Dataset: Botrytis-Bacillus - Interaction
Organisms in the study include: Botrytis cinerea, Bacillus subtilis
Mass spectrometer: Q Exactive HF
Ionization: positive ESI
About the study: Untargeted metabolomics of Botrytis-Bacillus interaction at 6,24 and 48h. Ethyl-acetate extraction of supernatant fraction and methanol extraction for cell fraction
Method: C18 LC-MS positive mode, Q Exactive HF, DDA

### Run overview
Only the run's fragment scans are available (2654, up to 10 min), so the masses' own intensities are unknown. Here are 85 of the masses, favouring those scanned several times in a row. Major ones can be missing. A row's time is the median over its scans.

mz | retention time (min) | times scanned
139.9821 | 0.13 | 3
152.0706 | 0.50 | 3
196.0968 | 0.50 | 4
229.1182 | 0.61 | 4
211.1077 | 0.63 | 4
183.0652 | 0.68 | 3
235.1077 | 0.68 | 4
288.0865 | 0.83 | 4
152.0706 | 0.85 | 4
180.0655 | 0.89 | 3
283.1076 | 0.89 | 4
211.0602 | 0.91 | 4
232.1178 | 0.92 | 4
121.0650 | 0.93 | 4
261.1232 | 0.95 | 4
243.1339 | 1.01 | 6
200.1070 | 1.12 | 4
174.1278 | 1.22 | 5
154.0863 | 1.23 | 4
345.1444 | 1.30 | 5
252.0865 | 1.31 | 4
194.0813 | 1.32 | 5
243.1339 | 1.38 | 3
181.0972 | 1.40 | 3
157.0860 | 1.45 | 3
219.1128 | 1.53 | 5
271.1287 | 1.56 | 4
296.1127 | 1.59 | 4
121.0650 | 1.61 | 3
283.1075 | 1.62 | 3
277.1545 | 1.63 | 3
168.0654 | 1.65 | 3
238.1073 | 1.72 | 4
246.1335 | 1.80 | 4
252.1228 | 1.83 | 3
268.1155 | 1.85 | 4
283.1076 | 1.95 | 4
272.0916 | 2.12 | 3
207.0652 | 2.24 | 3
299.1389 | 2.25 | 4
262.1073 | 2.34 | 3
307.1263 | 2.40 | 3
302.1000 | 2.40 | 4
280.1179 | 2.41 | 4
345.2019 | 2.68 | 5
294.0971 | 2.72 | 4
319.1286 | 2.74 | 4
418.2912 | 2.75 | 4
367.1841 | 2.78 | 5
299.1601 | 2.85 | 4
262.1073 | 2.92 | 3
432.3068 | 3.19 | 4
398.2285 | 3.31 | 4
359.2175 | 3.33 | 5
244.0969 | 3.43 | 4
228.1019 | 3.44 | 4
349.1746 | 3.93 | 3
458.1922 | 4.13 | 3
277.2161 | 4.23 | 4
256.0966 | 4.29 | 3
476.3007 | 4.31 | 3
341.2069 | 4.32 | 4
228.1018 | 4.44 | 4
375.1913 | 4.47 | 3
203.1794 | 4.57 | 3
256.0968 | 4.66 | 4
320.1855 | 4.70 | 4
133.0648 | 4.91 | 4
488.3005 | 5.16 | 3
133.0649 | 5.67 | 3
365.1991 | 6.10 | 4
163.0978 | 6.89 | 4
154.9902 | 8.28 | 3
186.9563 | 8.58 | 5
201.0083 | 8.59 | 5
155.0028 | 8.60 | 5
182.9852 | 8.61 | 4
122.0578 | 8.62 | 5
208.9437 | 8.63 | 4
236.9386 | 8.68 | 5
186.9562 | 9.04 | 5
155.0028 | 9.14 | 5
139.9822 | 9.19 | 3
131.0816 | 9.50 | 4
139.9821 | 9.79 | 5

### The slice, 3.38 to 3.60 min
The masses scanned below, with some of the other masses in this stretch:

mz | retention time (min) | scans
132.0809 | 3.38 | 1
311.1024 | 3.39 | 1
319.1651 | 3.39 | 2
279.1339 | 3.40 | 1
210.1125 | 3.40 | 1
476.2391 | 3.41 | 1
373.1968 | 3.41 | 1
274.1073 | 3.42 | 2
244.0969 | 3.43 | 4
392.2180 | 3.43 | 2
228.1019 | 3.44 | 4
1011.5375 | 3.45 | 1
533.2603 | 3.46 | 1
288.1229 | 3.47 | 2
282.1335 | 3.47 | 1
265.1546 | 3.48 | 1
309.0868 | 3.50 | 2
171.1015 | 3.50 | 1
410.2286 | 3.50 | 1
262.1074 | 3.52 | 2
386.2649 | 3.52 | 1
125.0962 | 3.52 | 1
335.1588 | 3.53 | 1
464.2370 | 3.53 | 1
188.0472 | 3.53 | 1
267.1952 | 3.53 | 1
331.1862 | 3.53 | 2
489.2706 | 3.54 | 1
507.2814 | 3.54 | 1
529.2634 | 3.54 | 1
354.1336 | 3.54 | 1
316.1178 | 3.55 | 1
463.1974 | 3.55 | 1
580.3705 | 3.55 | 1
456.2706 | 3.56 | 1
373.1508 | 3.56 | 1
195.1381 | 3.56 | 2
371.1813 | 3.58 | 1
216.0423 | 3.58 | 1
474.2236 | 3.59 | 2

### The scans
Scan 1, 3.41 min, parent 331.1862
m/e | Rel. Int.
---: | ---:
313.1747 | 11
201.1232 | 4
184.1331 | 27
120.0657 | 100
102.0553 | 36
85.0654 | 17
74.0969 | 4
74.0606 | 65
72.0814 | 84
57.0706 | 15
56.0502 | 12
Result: C15H27N2O6+; most likely C15H26N2O6 as [M+H]+. No structure assigned. Likely class: Carboxylic acids and derivatives.
Fragment ions: m/z 184.1331 C10H18NO2+ (C5H9NO4 lost) | m/z 120.0657 C4H10NO3+ | m/z 102.0553 C4H8NO2+ | m/z 85.0654 C5H9O+ | m/z 74.0969 C4H12N+ | m/z 74.0606 C3H8NO+ | m/z 72.0814 C4H10N+ | m/z 57.0706 C4H9+ | m/z 56.0502 C3H6N+

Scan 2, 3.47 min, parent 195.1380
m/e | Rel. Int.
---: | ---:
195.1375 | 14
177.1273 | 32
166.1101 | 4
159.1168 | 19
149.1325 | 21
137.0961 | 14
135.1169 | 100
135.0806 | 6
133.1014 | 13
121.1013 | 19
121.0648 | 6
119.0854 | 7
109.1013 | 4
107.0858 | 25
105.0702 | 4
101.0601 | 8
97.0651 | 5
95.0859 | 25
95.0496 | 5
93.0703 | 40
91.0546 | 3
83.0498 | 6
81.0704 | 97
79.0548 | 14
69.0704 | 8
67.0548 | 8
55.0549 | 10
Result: The ion is C12H19O2+.
Fragment ions: m/z 195.1375 C12H19O2+ (precursor) | m/z 177.1273 C12H17O+ (H2O lost) | m/z 159.1168 C12H15+ (2 H2O lost) | m/z 149.1325 C11H17+ (CH2O2 lost) | m/z 137.0961 C9H13O+ (C3H6O lost) | m/z 135.1169 C10H15+ (C2H4O2 lost) | m/z 135.0806 C9H11O+ (C3H8O lost) | m/z 133.1014 C10H13+ (C2H6O2 lost) | m/z 121.1013 C9H13+ (C3H6O2 lost) | m/z 121.0648 C8H9O+ (C4H10O lost) | m/z 119.0854 C9H11+ (C3H8O2 lost) | m/z 109.1013 C8H13+ (C4H6O2 lost) | m/z 107.0858 C8H11+ (C4H8O2 lost) | m/z 101.0601 C5H9O2+ (C7H10 lost) | m/z 97.0651 C6H9O+ (C6H10O lost) | m/z 95.0859 C7H11+ (C5H8O2 lost) | m/z 95.0496 C6H7O+ (C6H12O lost) | m/z 93.0703 C7H9+ (C5H10O2 lost) | m/z 83.0498 C5H7O+ (C7H12O lost) | m/z 81.0704 C6H9+ (C6H10O2 lost) | m/z 79.0548 C6H7+ (C6H12O2 lost) | m/z 69.0704 C5H9+ (C7H10O2 lost) | m/z 67.0548 C5H7+ (C7H12O2 lost) | m/z 55.0549 C4H7+ (C8H12O2 lost)

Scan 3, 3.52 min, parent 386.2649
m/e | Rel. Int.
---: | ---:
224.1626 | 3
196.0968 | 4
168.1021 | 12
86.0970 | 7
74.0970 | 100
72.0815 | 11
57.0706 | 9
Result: Ranked ion formulas (unconfirmed): C19H36N3O5+, score 0.74. Top candidate: [M+H]+ of C19H35N3O5. If C19H36N3O5+: assigned product ions: 168.1021 C9H14NO2+, 86.0970 C5H12N+, 74.0970 C4H12N+, 72.0815 C4H10N+, 57.0706 C4H9+.

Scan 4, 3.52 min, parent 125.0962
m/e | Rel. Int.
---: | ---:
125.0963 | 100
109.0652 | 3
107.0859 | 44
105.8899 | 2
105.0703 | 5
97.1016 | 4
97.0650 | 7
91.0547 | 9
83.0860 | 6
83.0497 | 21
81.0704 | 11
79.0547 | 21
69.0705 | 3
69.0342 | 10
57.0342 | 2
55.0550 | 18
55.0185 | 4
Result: The ion is C8H13O+.
Fragment ions: m/z 125.0963 C8H13O+ (precursor) | m/z 109.0652 C7H9O+ (CH4 lost) | m/z 107.0859 C8H11+ (H2O lost) | m/z 97.1016 C7H13+ (CO lost) | m/z 97.0650 C6H9O+ (C2H4 lost) | m/z 91.0547 C7H7+ | m/z 83.0860 C6H11+ (C2H2O lost) | m/z 83.0497 C5H7O+ (C3H6 lost) | m/z 81.0704 C6H9+ (C2H4O lost) | m/z 79.0547 C6H7+ (C2H6O lost) | m/z 69.0705 C5H9+ (C3H4O lost) | m/z 69.0342 C4H5O+ (C4H8 lost) | m/z 57.0342 C3H5O+ (C5H8 lost) | m/z 55.0550 C4H7+ (C4H6O lost) | m/z 55.0185 C3H3O+ (C5H10 lost)

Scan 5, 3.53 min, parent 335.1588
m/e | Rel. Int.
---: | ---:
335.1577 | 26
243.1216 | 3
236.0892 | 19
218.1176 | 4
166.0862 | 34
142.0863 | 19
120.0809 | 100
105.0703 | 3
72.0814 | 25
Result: Ion formula probably C17H23N2O5+.
Fragment ions: m/z 335.1577 C17H23N2O5+ (precursor) | m/z 166.0862 C9H12NO2+ (C8H11NO3 lost) | m/z 142.0863 C7H12NO2+ (C10H11NO3 lost) | m/z 120.0809 C8H10N+ | m/z 72.0814 C4H10N+

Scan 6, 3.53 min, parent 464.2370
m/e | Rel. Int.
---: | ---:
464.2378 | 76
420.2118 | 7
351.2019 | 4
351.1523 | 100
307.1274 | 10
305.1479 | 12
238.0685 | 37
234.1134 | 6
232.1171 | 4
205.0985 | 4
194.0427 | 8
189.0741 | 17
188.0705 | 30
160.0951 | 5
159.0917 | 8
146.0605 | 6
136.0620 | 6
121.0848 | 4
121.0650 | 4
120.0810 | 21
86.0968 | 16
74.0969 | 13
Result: Low-mass fragments fit 159.0917 C10H11N2+, 136.0620 C5H6N5+, 120.0810 C8H10N+, 86.0968 C5H12N+, 74.0969 C4H12N+. Commonly read as 120.0810 (phenylalanine immonium), 86.0968 (leucine or isoleucine immonium), though other structures fit.

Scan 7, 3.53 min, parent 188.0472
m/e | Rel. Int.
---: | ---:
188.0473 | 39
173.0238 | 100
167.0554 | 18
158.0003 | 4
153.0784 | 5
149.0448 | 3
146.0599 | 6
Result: The ion is C8H11ClNO2+. Possibly formed in the source.
Fragment ions: m/z 188.0473 C8H11ClNO2+ (precursor) | m/z 173.0238 C7H8ClNO2+• | m/z 158.0003 C6H5ClNO2+ (C2H6 lost)

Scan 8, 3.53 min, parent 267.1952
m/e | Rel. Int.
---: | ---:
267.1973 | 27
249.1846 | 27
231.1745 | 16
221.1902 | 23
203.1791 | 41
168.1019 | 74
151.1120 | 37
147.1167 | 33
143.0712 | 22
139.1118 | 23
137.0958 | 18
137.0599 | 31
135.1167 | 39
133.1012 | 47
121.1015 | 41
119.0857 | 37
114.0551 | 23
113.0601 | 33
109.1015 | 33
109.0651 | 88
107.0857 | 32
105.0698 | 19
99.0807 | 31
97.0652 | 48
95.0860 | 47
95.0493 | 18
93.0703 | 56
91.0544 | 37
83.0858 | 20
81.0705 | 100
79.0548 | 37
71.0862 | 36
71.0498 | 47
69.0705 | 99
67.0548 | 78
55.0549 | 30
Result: The ion is C16H27O3+.
Fragment ions: m/z 267.1973 C16H27O3+ (precursor) | m/z 249.1846 C16H25O2+ (H2O lost) | m/z 231.1745 C16H23O+ (2 H2O lost) | m/z 221.1902 C15H25O+ (CH2O2 lost) | m/z 203.1791 C15H23+ (CH2O2 + H2O lost) | m/z 151.1120 C10H15O+ (C6H12O2 lost) | m/z 147.1167 C11H15+ (C5H12O3 lost) | m/z 143.0712 C7H11O3+ (C9H16 lost) | m/z 139.1118 C9H15O+ (C7H12O2 lost) | m/z 137.0958 C9H13O+ (C7H14O2 lost) | m/z 137.0599 C8H9O2+ (C8H18O lost) | m/z 135.1167 C10H15+ (C6H12O3 lost) | m/z 133.1012 C10H13+ (C6H14O3 lost) | m/z 121.1015 C9H13+ (C7H14O3 lost) | m/z 119.0857 C9H11+ (C7H16O3 lost) | m/z 113.0601 C6H9O2+ (C10H18O lost) | m/z 109.1015 C8H13+ (C8H14O3 lost) | m/z 109.0651 C7H9O+ (C9H18O2 lost) | m/z 107.0857 C8H11+ (C8H16O3 lost) | m/z 105.0698 C8H9+ (C8H18O3 lost) | m/z 99.0807 C6H11O+ (C10H16O2 lost) | m/z 97.0652 C6H9O+ (C10H18O2 lost) | m/z 95.0860 C7H11+ (C9H16O3 lost) | m/z 95.0493 C6H7O+ (C10H20O2 lost) | m/z 93.0703 C7H9+ (C9H18O3 lost) | m/z 91.0544 C7H7+ (C9H20O3 lost) | m/z 83.0858 C6H11+ (C10H16O3 lost) | m/z 81.0705 C6H9+ (C10H18O3 lost) | m/z 79.0548 C6H7+ (C10H20O3 lost) | m/z 71.0862 C5H11+ (C11H16O3 lost) | m/z 71.0498 C4H7O+ (C12H20O2 lost) | m/z 69.0705 C5H9+ (C11H18O3 lost) | m/z 67.0548 C5H7+ | m/z 55.0549 C4H7+

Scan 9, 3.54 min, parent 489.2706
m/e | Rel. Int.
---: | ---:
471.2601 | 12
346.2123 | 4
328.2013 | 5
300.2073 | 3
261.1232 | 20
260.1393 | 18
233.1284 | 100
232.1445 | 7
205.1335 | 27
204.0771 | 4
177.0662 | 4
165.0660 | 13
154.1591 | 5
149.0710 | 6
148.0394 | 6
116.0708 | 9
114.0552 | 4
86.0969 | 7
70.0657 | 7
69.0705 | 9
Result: Ranked ion formulas (unconfirmed): C25H37N4O6+, score 0.60. Top candidate: [M+H]+ of C25H36N4O6. If C25H37N4O6+: peaks explained: 471.2601 C25H35N4O5+, 346.2123 C19H28N3O3+, 261.1232 C14H17N2O3+, 260.1393 C14H18N3O2+, 233.1284 C13H17N2O2+, 232.1445 C13H18N3O+, 205.1335 C12H17N2O+, 204.0771 C10H10N3O2+, 177.0662 C9H9N2O2+, 165.0660 C8H9N2O2+, 154.1591 C10H20N+, 149.0710 C8H9N2O+, 148.0394 C8H6NO2+, 116.0708 C5H10NO2+, 86.0969 C5H12N+, 70.0657 C4H8N+, 69.0705 C5H9+. Losses from the precursor: H2O to 471.2601.

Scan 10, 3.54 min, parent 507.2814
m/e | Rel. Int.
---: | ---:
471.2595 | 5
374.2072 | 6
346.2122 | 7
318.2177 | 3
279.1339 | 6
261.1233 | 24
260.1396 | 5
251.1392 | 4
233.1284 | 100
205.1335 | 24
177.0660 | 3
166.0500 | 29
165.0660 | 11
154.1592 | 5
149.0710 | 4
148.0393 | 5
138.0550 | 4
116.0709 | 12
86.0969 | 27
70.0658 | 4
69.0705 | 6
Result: C25H39N4O7+; most likely C25H38N4O7 as [M+H]+. No structure assigned. Likely class: Carboxylic acids and derivatives. Another ion of the same compound would help confirm this.
Fragment ions: m/z 374.2072 C20H28N3O4+ (C5H11NO3 lost) | m/z 346.2122 C19H28N3O3+ (C6H11NO4 lost) | m/z 279.1339 C14H19N2O4+ | m/z 261.1233 C14H17N2O3+ | m/z 260.1396 C14H18N3O2+ | m/z 251.1392 C13H19N2O3+ | m/z 233.1284 C13H17N2O2+ | m/z 205.1335 C12H17N2O+ | m/z 166.0500 C8H8NO3+ | m/z 165.0660 C8H9N2O2+ | m/z 154.1592 C10H20N+ | m/z 149.0710 C8H9N2O+ | m/z 148.0393 C8H6NO2+ | m/z 138.0550 C7H8NO2+ | m/z 116.0709 C5H10NO2+ | m/z 86.0969 C5H12N+ | m/z 69.0705 C5H9+

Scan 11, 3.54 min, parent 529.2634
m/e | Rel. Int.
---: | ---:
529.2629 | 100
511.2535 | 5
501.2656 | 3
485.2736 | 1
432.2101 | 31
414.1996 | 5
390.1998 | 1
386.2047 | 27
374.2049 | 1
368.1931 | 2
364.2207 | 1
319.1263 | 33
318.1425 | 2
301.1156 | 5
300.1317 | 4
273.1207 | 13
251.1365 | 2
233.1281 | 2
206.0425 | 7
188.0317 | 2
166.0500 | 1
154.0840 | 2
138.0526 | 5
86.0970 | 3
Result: Appears at about the same time as scan 10, and the two masses fit one molecule, C25H38N4O7, as [M+H]+ there and [M+Na]+ here. The ion is then C25H38N4NaO7+.
Fragment ions: m/z 529.2629 C25H38N4NaO7+ (precursor) | m/z 511.2535 C25H36N4NaO6+ (H2O lost) | m/z 432.2101 C20H31N3NaO6+ (C5H7NO lost) | m/z 414.1996 C20H29N3NaO5+ (C5H9NO2 lost) | m/z 386.2047 C19H29N3NaO4+ (C6H9NO3 lost) | m/z 374.2049 C18H29N3NaO4+ (C7H9NO3 lost) | m/z 318.1425 C14H21N3NaO4+ | m/z 300.1317 C14H19N3NaO3+ | m/z 251.1365 C11H20N2NaO3+ | m/z 233.1281 C13H17N2O2+ | m/z 206.0425 C8H9NNaO4+ | m/z 188.0317 C8H7NNaO3+ | m/z 166.0500 C8H8NO3+ | m/z 154.0840 C6H13NNaO2+ | m/z 138.0526 C5H9NNaO2+ | m/z 86.0970 C5H12N+

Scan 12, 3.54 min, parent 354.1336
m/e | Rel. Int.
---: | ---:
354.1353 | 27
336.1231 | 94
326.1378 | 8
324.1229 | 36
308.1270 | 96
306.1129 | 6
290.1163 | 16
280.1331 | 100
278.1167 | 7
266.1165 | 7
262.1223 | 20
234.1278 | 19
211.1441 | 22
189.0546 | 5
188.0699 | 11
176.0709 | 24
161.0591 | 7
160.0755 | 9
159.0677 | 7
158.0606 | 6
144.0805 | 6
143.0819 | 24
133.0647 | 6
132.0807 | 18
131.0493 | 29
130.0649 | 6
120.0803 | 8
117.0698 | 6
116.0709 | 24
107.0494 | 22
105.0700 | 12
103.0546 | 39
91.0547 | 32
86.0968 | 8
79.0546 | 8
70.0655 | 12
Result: Ion formula probably C20H20NO5+.
Fragment ions: m/z 354.1353 C20H20NO5+ (precursor) | m/z 336.1231 C20H18NO4+ (H2O lost) | m/z 324.1229 C19H18NO4+ (CH2O lost) | m/z 306.1129 C19H16NO3+ (CH4O2 lost) | m/z 290.1163 C16H18O5+• | m/z 280.1331 C18H18NO2+ (C2H2O3 lost) | m/z 262.1223 C18H16NO+ (C2H4O4 lost) | m/z 234.1278 C17H16N+ (C3H4O5 lost) | m/z 189.0546 C11H9O3+ (C9H11NO2 lost) | m/z 176.0709 C10H10NO2+ (C10H10O3 lost) | m/z 161.0591 C10H9O2+ (C10H11NO3 lost) | m/z 160.0755 C10H10NO+ (C10H10O4 lost) | m/z 158.0606 C10H8NO+ (C10H12O4 lost) | m/z 144.0805 C10H10N+ | m/z 133.0647 C9H9O+ | m/z 132.0807 C9H10N+ | m/z 131.0493 C9H7O+ | m/z 130.0649 C9H8N+ | m/z 120.0803 C8H10N+ | m/z 117.0698 C9H9+ | m/z 116.0709 C5H10NO2+ | m/z 107.0494 C7H7O+ | m/z 105.0700 C8H9+ | m/z 103.0546 C8H7+ | m/z 91.0547 C7H7+ | m/z 86.0968 C5H12N+ | m/z 79.0546 C6H7+ | m/z 70.0655 C4H8N+

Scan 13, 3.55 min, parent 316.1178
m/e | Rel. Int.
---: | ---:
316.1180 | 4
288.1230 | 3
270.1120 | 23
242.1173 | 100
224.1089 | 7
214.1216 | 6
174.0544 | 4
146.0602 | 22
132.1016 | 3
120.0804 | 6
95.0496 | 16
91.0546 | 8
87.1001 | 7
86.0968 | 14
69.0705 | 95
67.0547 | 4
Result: C17H18NO5+; most likely C17H17NO5 as [M+H]+. No structure assigned.
Fragment ions: m/z 316.1180 C17H18NO5+ (precursor) | m/z 270.1120 C16H16NO3+ (CH2O2 lost) | m/z 242.1173 C15H16NO2+ (C2H2O3 lost) | m/z 146.0602 C9H8NO+ (C8H10O4 lost) | m/z 120.0804 C8H10N+ (C9H8O5 lost) | m/z 95.0496 C6H7O+ | m/z 91.0546 C7H7+ | m/z 86.0968 C5H12N+ | m/z 69.0705 C5H9+
Chance of each structure for C17H17NO5 [M+H]+: O=C(O)C(Cc1ccccc1)N1C(=O)C2C3CCC(O3)C2C1=O 34% | CC1(C)C2CCC1(C(=O)Nc1ccc3c(c1)OCO3)C(=O)C2=O 6% | other 60%

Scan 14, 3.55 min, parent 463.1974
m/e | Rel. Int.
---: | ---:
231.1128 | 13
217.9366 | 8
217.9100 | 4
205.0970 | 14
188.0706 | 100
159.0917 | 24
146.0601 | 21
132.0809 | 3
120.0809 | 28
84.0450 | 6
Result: The ion is C25H27N4O5+. Likely class: Carboxylic acids and derivatives.
Fragment ions: m/z 231.1128 C13H15N2O2+ | m/z 205.0970 C11H13N2O2+ | m/z 188.0706 C11H10NO2+ | m/z 159.0917 C10H11N2+ | m/z 146.0601 C9H8NO+ | m/z 120.0809 C8H10N+ | m/z 84.0450 C4H6NO+

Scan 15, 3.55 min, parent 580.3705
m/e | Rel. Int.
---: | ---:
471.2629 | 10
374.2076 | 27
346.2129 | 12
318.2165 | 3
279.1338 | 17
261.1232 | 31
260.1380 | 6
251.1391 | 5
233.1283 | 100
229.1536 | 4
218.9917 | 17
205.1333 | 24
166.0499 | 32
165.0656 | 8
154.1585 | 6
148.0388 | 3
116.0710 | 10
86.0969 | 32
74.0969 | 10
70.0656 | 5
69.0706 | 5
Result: Low-mass fragments fit 166.0499 C8H8NO3+, 116.0710 C5H10NO2+, 86.0969 C5H12N+, 74.0969 C4H12N+. Commonly read as 86.0969 (leucine or isoleucine immonium), though other structures fit.

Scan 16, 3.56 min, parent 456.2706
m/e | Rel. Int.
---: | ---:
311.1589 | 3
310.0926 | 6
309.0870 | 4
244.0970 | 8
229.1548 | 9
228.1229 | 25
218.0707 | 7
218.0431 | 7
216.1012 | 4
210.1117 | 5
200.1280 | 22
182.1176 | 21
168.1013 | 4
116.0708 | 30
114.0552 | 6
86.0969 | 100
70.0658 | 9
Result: C22H38N3O7+; most likely C22H37N3O7 as [M+H]+. No structure assigned. Likely class: Carboxylic acids and derivatives.
Fragment ions: m/z 244.0970 C14H14NO3+ | m/z 229.1548 C11H21N2O3+ | m/z 228.1229 C11H18NO4+ | m/z 218.0707 C14H8N3+ | m/z 200.1280 C10H18NO3+ | m/z 182.1176 C10H16NO2+ | m/z 116.0708 C5H10NO2+ | m/z 114.0552 C5H8NO2+ | m/z 86.0969 C5H12N+ | m/z 70.0658 C4H8N+

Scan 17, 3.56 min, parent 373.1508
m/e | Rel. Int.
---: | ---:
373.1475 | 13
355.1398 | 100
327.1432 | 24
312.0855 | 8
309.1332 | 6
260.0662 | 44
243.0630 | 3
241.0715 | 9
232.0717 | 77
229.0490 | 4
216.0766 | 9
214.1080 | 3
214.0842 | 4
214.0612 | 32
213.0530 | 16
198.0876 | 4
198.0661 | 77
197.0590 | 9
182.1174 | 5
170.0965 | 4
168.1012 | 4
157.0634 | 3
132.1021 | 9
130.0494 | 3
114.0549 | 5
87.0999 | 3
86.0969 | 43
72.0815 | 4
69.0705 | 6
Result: The ion is C18H21N4O5+. Likely class: Carboxylic acids and derivatives.
Fragment ions: m/z 373.1475 C18H21N4O5+ (precursor) | m/z 355.1398 C18H19N4O4+ (H2O lost) | m/z 260.0662 C12H10N3O4+ (C6H11NO lost) | m/z 241.0715 C12H9N4O2+ (C6H12O3 lost) | m/z 232.0717 C11H10N3O3+ (C7H11NO2 lost) | m/z 216.0766 C11H10N3O2+ (C7H11NO3 lost) | m/z 214.0612 C11H8N3O2+ (C7H13NO3 lost) | m/z 213.0530 C11H7N3O2+• | m/z 198.0661 C11H8N3O+ (C7H13NO4 lost) | m/z 182.1174 C10H16NO2+ (C8H5N3O3 lost) | m/z 132.1021 C6H14NO2+ | m/z 114.0549 C5H8NO2+ | m/z 86.0969 C5H12N+ | m/z 72.0815 C4H10N+ | m/z 69.0705 C5H9+

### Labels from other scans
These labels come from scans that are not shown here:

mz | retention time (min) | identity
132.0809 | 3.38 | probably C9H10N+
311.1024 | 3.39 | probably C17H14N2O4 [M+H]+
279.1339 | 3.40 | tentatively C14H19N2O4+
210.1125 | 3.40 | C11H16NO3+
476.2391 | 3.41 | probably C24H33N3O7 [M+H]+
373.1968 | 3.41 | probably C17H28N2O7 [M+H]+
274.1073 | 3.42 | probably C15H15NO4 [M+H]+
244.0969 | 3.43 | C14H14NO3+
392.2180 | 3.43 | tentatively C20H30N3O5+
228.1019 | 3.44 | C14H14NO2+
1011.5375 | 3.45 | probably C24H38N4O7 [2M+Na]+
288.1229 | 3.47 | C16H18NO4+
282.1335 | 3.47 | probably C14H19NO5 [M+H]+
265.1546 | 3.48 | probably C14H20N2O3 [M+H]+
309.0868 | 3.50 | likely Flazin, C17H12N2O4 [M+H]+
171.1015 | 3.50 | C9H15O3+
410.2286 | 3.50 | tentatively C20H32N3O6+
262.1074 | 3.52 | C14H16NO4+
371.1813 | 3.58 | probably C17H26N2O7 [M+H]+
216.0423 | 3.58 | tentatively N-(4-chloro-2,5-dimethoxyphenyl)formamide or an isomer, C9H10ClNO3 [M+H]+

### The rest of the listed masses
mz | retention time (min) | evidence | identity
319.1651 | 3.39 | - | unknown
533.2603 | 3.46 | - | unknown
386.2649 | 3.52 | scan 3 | unknown
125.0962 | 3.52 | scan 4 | C8H13O+
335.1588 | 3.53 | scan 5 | tentatively C17H23N2O5+
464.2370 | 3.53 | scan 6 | unknown
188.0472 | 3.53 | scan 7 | probably C8H11ClNO2+
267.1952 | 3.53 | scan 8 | C16H27O3+
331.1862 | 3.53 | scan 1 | probably C15H26N2O6 [M+H]+
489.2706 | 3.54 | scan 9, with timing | probably [M+H-H2O]+ of the molecule that gives 507.2814 (C25H38N4O7)
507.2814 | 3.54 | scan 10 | probably C25H38N4O7 [M+H]+
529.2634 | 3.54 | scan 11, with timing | probably [M+Na]+ of the molecule that gives 507.2814 (C25H38N4O7)
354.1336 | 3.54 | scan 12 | tentatively C20H20NO5+
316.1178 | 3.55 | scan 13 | probably C17H17NO5 [M+H]+
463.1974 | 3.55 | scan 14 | C25H27N4O5+
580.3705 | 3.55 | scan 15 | unknown
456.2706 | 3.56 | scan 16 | probably C22H37N3O7 [M+H]+
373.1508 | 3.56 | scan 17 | C18H21N4O5+
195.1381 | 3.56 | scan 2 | C12H19O2+
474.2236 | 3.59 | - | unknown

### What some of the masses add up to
- At 3.54 min, 3 masses probably come from one molecule, C25H38N4O7: 507.2814 [M+H]+, 529.2634 [M+Na]+ and 489.2706 [M+H-H2O]+.